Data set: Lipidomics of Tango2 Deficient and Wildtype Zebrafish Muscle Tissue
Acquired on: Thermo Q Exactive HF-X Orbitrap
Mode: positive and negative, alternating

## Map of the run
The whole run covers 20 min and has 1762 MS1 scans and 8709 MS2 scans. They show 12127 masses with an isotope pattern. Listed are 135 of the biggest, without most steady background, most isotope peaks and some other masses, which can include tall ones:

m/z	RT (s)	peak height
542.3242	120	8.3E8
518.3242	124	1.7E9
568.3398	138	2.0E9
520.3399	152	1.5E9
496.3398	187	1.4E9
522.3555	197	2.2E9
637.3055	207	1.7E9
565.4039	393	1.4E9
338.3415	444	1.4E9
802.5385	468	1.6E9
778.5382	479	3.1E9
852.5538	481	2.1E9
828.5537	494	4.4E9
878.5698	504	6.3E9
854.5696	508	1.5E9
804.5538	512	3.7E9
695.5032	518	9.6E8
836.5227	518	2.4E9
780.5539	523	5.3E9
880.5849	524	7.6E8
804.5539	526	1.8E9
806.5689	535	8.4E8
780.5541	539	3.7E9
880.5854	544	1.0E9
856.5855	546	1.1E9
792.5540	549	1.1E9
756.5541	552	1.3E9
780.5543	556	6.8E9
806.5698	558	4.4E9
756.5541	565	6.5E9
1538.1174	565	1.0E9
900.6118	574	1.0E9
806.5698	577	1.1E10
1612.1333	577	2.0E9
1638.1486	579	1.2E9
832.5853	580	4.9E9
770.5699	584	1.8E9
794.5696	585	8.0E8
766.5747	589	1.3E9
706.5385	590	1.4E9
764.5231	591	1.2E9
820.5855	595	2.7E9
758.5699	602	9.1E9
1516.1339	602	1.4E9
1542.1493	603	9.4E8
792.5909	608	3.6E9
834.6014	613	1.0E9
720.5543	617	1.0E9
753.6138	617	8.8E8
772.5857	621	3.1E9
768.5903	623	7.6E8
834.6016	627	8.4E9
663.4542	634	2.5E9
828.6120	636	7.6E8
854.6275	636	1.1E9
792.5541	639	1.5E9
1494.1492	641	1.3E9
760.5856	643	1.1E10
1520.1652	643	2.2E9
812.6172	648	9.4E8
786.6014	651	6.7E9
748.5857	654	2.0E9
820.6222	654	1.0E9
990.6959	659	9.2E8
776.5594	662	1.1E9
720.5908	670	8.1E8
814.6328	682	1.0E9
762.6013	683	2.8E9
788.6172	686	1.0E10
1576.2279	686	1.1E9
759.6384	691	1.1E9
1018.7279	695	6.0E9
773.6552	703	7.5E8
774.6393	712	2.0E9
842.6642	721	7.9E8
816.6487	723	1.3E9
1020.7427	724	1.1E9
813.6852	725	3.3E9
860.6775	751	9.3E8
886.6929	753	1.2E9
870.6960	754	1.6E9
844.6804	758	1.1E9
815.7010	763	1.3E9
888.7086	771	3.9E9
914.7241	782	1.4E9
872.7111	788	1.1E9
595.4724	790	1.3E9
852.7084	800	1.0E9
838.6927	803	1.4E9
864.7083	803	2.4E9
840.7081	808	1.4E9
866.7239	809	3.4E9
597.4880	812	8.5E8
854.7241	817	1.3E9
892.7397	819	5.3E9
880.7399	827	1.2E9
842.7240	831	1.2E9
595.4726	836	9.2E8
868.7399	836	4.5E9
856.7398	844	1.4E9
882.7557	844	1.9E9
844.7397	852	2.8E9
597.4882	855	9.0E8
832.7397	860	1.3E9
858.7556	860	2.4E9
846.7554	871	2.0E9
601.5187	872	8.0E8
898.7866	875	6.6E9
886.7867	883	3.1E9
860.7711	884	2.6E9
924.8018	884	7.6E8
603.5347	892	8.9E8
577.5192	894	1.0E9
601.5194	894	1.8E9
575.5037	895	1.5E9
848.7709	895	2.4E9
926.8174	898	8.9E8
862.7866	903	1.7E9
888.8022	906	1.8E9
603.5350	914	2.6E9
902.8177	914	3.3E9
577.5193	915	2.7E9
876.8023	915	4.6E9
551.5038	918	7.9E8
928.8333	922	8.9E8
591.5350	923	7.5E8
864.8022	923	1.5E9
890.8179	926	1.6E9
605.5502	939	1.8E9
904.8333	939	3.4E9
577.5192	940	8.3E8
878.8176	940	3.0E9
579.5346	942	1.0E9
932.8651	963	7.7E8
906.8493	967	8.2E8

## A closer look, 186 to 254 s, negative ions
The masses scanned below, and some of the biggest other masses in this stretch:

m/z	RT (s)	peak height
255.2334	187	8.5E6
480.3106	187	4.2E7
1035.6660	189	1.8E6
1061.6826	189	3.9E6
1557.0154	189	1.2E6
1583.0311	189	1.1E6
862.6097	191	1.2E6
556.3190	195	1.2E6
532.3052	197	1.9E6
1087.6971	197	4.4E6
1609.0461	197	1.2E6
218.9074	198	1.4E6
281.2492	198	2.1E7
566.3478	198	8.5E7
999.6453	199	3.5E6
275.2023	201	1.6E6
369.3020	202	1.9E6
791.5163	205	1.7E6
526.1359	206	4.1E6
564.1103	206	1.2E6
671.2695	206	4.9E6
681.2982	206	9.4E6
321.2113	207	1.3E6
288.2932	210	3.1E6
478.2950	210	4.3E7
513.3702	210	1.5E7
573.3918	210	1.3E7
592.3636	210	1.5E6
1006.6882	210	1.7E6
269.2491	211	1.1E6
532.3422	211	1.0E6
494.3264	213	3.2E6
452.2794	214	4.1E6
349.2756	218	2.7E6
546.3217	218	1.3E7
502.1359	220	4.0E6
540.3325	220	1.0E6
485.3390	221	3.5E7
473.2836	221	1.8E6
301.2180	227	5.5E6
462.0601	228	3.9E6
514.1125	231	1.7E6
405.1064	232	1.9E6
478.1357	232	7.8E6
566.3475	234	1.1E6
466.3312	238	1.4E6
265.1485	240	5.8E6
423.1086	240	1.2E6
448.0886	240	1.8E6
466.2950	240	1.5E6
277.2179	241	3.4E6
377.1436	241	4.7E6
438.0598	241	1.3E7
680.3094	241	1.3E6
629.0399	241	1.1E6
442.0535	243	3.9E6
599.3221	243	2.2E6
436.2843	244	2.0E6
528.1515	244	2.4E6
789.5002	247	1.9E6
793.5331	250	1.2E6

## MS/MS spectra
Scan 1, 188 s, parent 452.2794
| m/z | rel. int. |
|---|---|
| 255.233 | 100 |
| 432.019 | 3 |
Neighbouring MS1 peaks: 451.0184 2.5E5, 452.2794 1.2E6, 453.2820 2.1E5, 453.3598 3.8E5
lysophosphatidylethanolamine; LPE 16:0; C21H44NO7P; [M-H]-. Branching and the place of the chain on the backbone are not determined.
Assigned peaks:
- 255.233 = C16H31O2-

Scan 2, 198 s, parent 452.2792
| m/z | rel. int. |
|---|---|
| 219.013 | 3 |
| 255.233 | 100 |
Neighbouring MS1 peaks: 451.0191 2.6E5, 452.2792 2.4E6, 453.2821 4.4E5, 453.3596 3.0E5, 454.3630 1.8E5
lysophosphatidylethanolamine; LPE 16:0; C21H44NO7P; [M-H]-.
Assigned peaks:
- 255.233 = C16H31O2-

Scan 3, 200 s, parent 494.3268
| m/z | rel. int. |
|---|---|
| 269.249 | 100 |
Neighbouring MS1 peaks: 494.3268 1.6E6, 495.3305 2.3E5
C24H49NO7P-; most likely C24H50NO7P as [M-H]-. No structure assigned. Estimated probability 0.90.
Assigned peaks:
- 269.249 = C17H33O2-

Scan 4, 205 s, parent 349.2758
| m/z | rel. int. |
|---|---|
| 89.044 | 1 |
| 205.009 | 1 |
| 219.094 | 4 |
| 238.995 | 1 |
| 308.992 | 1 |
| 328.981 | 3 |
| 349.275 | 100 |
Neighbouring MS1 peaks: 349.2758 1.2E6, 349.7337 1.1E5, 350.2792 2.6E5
Tentative composition C22H37O3-.

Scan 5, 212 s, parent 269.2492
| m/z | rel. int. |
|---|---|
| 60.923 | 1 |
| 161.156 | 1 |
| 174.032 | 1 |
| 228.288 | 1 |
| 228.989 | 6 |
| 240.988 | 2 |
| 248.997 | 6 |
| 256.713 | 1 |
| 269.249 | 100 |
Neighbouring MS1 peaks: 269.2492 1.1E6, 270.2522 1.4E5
This mass peaks at the same time as that of scan 3, whose fragments include this mass, so it may be a piece broken off in the ion source. Without that clue: C17H33O2-; most likely C17H34O2 as [M-H]-. No structure assigned.

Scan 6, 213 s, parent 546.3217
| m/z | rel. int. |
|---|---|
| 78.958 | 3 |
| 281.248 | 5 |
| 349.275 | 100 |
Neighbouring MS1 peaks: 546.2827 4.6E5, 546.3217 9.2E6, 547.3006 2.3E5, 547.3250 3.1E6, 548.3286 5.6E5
C27H49NO8P-; most likely C27H50NO8P as [M-H]-. No structure assigned. Estimated probability 0.97. Class: Glycerophospholipids.
Candidates for C27H50NO8P [M-H]-, with the chance of each:
- CCCCCc1oc(CCCCCCCCCCC(=O)OCC(O)COP(=O)(O)OCCN)c(C)c1C (in silico): 0.09
- CCCCCc1oc(CCCCCCCCCCC(=O)OC(CO)COP(=O)(O)OCCN)c(C)c1C (in silico): 0.04
- other: 0.87
Assigned peaks:
- 349.275 = C22H37O3-

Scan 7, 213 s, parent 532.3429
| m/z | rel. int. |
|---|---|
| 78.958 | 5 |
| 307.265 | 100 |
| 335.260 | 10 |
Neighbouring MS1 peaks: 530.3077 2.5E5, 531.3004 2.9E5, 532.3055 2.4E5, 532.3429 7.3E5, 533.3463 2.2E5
Candidate ion formulas, none certain: C27H51NO7P- 0.36. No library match.

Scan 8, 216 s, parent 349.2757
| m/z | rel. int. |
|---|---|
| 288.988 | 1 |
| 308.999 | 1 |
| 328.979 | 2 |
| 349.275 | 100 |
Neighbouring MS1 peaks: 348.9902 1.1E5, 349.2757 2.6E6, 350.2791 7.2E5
Appears at about the same time as scan 6, whose fragments include this mass, so it may be a piece broken off in the ion source. Without that clue: Tentative composition C22H37O3-.

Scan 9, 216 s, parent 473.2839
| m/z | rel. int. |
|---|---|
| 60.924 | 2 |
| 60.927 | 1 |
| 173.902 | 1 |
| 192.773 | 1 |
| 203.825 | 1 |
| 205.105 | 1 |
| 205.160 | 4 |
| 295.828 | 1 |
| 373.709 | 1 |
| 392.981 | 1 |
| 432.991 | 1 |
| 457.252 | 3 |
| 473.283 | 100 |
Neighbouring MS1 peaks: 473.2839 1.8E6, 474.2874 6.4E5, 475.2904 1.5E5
The ion is C28H42O4P-. A better scan would help confirm this.

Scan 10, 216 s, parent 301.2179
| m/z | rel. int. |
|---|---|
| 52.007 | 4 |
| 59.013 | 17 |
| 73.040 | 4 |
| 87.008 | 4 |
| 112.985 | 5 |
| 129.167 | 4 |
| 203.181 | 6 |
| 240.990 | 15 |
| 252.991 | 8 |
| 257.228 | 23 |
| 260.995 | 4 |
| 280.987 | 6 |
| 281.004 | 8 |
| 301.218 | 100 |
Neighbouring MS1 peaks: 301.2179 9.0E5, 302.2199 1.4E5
A weak lead: FA 20:5, C20H30O2, [M-H]-.

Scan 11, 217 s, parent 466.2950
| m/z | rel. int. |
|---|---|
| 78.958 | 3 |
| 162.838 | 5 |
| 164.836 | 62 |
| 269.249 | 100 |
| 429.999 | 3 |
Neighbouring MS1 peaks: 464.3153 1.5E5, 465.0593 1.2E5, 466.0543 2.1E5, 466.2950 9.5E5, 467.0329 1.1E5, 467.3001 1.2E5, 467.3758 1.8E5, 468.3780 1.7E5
Likely the lipid LPE 17:0 (C22H46NO7P, [M-H]-). Estimated probability 0.73.
Assigned peaks:
- 269.249 = C17H33O2-

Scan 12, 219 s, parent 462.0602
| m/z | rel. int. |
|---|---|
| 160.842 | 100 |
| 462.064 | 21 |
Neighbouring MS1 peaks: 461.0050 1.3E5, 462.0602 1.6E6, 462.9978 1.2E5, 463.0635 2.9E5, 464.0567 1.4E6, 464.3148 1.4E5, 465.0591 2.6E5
Reads as inorganic or metal-containing ion. Estimated probability 0.80.

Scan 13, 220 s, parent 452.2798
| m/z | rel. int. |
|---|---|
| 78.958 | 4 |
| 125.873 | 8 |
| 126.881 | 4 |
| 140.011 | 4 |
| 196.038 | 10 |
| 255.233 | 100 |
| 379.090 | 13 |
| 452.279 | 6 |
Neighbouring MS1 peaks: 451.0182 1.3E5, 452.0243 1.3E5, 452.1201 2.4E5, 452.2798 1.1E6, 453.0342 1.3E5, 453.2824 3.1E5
[M-H]- of LPE 16:0, C21H44NO7P (rule-based lipid annotation). Branching and the place of the chain on the backbone are not determined.
Assigned peaks:
- 452.279 = C21H43NO7P- precursor
- 255.233 = C16H31O2-

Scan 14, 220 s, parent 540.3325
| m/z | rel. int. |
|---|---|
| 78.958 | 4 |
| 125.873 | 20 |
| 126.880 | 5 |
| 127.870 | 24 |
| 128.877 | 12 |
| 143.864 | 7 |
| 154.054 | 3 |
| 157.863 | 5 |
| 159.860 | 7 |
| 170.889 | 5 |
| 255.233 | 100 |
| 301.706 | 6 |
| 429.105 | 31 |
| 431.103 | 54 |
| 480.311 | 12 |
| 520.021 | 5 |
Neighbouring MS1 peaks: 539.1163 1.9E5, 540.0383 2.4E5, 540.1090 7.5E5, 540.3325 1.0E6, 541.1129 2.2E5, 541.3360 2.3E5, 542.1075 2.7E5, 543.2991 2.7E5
Lipid: LPC 16:0 (C24H50NO7P, [M+HCOO]-).
Assigned peaks:
- 480.311 = C23H47NO7P- (C2H4O2 lost)
- 255.233 = C16H31O2-

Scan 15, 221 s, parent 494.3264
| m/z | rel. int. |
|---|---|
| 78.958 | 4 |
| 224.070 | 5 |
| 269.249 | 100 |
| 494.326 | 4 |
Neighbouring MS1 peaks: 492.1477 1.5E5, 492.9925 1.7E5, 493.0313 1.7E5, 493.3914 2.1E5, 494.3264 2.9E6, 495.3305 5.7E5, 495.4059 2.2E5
C24H49NO7P-; most likely C24H50NO7P as [M-H]-. No structure assigned. Estimated probability 0.91.
Assigned peaks:
- 494.326 = C24H49NO7P- precursor
- 269.249 = C17H33O2-
- 224.070 = C7H15NO5P-

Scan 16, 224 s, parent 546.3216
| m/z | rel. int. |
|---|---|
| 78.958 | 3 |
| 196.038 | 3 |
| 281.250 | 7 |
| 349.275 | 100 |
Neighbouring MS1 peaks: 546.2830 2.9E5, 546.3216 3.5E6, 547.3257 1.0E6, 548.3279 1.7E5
C27H49NO8P-; most likely C27H50NO8P as [M-H]-. No structure assigned. Estimated probability 0.97.
Candidates for C27H50NO8P [M-H]-, with the chance of each:
- CCCCCc1oc(CCCCCCCCCCC(=O)OCC(O)COP(=O)(O)OCCN)c(C)c1C (in silico): 0.09
- CCCCCc1oc(CCCCCCCCCCC(=O)OC(CO)COP(=O)(O)OCCN)c(C)c1C (in silico): 0.04
- other: 0.87
Assigned peaks:
- 349.275 = C22H37O3-
- 281.250 = C18H33O2-

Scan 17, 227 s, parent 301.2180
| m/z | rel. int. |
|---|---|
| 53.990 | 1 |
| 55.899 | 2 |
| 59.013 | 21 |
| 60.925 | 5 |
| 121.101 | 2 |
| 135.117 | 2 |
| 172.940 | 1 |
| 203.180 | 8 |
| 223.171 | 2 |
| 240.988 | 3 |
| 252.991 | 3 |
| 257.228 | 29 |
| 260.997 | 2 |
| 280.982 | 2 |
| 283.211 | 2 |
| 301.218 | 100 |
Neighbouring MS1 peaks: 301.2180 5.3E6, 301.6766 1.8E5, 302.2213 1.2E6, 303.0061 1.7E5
A weak lead: FA 20:5, C20H30O2, [M-H]-. A better scan would help confirm this. Estimated probability 0.55.
Assigned peaks:
- 301.218 = C20H29O2- precursor
- 257.228 = C19H29- (CO2 lost)
- 223.171 = C14H23O2- (C6H6 lost)
- 203.180 = C15H23- (C5H6O2 lost)

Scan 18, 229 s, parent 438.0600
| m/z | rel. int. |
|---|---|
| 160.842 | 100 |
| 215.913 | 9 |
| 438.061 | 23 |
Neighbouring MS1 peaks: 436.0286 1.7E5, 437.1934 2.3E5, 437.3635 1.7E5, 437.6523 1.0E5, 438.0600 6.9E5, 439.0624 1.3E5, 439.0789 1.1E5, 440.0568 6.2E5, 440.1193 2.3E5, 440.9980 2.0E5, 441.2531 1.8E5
Reads as inorganic or metal-containing ion. A better scan would help confirm this. Estimated probability 0.78.

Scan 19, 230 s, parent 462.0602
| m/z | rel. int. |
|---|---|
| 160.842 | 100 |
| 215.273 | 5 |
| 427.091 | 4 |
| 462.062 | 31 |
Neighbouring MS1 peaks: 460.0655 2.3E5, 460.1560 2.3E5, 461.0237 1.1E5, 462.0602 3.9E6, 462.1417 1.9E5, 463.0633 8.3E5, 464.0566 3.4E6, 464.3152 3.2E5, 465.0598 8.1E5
Reads as inorganic or metal-containing ion. Estimated probability 0.80.

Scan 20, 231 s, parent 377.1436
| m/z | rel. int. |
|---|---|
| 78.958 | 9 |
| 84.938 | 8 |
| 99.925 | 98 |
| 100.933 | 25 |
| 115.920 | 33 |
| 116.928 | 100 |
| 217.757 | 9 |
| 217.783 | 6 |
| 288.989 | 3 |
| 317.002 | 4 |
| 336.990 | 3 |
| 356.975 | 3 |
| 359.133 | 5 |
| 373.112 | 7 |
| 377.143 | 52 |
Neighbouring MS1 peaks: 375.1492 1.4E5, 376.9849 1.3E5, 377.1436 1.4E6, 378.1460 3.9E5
Probably not a sample metabolite as such: iron adduct ion, FeC16H32NO3Cl-. Estimated probability 0.59.

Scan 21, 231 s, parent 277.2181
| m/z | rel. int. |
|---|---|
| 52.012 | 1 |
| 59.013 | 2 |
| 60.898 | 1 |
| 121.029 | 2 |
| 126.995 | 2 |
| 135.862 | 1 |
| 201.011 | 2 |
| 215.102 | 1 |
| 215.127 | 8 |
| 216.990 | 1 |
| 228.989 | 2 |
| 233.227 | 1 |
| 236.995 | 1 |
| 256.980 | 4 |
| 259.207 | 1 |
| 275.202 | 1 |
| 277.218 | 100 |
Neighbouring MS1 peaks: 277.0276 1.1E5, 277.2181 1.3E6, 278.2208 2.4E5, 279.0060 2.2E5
Tentative composition C18H29O2-. A better scan would help confirm this.

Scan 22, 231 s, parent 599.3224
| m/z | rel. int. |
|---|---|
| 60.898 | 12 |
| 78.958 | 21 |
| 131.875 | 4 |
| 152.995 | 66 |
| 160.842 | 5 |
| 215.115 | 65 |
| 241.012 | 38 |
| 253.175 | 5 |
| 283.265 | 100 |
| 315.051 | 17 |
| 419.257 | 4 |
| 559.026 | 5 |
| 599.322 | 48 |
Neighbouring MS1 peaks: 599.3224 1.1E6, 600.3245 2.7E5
Level 3: LPI 18:0 | C27H53O12P | [M-H]-.
Assigned peaks:
- 599.322 = C27H52O12P- precursor
- 419.257 = C21H40O6P-
- 315.051 = C9H16O10P-
- 283.265 = C18H35O2-

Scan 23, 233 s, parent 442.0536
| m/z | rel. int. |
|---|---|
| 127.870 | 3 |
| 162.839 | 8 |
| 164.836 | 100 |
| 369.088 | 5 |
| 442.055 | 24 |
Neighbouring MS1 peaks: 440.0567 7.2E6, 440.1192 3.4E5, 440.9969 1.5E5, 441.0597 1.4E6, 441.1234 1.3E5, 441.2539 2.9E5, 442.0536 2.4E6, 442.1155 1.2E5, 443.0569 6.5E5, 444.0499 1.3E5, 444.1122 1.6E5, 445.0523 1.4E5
Reads as inorganic or metal-containing ion. Estimated probability 0.80.

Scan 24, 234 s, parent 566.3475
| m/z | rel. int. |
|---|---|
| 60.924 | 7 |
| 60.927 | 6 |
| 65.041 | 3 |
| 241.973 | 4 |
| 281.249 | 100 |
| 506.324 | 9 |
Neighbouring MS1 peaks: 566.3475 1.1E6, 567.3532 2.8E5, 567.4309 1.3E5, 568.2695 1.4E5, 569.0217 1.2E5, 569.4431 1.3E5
[M+HCOO]- of LPC 18:1, C26H52NO7P (rule-based lipid annotation). Double-bond position and branching are not determined.
Assigned peaks:
- 281.249 = C18H33O2-

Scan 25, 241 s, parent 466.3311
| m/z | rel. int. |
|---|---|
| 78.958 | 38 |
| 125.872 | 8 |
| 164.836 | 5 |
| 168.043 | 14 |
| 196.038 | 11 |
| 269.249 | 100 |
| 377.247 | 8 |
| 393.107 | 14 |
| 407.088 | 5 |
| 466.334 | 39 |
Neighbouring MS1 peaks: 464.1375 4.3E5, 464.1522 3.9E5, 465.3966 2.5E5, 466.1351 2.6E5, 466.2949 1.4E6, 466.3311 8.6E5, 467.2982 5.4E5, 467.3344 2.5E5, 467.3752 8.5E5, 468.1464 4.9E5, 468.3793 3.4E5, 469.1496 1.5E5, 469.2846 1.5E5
C23H49NO6P-; most likely C23H50NO6P as [M-H]-. No structure assigned. A better scan would help confirm this. Estimated probability 0.88. The spectrum may be mixed.
Assigned peaks:
- 466.334 = C23H49NO6P- precursor
- 377.247 = C19H38O5P- (C4H11NO lost)
- 269.249 = C17H33O2-

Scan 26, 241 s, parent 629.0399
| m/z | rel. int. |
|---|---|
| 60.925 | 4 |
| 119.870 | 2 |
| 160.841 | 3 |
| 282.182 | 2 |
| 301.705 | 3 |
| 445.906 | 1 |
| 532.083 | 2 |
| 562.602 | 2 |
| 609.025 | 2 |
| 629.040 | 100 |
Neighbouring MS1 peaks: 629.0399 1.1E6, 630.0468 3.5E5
Reads as inorganic or metal-containing ion. Estimated probability 0.65.

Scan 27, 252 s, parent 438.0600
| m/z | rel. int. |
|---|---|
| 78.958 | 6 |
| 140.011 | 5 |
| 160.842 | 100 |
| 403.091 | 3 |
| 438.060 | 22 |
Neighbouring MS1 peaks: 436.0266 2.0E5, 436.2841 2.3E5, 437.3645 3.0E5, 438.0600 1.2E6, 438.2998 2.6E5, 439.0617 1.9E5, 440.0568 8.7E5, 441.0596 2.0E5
Reads as inorganic or metal-containing ion. Estimated probability 0.80.

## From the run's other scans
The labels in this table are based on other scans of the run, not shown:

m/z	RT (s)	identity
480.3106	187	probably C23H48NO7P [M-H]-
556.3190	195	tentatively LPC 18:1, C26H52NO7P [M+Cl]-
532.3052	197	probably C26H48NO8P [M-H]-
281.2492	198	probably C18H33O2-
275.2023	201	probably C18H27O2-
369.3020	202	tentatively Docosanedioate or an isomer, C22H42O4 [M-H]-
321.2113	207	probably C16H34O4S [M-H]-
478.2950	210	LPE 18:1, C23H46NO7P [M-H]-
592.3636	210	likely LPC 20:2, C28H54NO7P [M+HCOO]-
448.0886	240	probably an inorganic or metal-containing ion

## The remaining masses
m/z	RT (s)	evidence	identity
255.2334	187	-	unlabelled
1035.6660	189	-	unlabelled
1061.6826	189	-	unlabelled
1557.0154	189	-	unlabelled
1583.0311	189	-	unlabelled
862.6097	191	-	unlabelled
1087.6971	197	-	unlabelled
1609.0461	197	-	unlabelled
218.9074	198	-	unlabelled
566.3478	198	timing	probably [M+HCOO]- of the molecule that gives 556.3190 (tentatively LPC 18:1)
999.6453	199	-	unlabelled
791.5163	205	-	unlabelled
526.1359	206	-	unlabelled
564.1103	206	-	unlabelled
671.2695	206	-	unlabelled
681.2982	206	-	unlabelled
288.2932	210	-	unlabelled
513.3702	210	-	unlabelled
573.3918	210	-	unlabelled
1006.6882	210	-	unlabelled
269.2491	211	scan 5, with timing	C17H33O2-, probably an in-source fragment of the molecule that gives 494.3264 (C24H50NO7P)
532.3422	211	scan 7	unlabelled
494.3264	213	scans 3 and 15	probably C24H50NO7P [M-H]-
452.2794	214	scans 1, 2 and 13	LPE 16:0, C21H44NO7P [M-H]-
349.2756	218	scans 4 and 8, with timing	C22H37O3-, probably an in-source fragment of the molecule that gives 546.3217 (C27H50NO8P)
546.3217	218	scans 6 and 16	probably C27H50NO8P [M-H]-
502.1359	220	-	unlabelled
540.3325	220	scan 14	LPC 16:0, C24H50NO7P [M+HCOO]-
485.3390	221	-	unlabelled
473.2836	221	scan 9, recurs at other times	probably C28H42O4P- (perhaps background, or a peak's tail)
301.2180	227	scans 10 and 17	tentatively FA 20:5, C20H30O2 [M-H]-
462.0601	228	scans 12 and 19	probably an inorganic or metal-containing ion
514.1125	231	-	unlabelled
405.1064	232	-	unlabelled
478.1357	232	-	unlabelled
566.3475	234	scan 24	LPC 18:1, C26H52NO7P [M+HCOO]-
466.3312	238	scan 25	probably C23H50NO6P [M-H]- (the spectrum may be mixed)
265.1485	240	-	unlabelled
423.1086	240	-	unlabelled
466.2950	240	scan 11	likely LPE 17:0, C22H46NO7P [M-H]-
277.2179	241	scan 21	tentatively C18H29O2-
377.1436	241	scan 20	probably an iron adduct ion
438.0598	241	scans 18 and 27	probably an inorganic or metal-containing ion
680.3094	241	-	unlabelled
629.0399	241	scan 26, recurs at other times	probably an inorganic or metal-containing ion (perhaps background, or a peak's tail)
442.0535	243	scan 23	probably an inorganic or metal-containing ion
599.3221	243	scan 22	LPI 18:0, C27H53O12P [M-H]-
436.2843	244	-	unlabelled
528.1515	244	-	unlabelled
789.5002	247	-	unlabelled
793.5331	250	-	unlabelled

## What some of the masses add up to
- At 195 s, 2 masses probably come from one molecule, tentatively LPC 18:1 (C26H52NO7P): 556.3190 [M+Cl]- and 566.3478 [M+HCOO]-.
- At 213 s, 2 masses probably come from one molecule, C24H50NO7P: 494.3264 [M-H]- and 269.2491 fragment.
- At 218 s, 2 masses probably come from one molecule, C27H50NO8P: 546.3217 [M-H]- and 349.2756 fragment.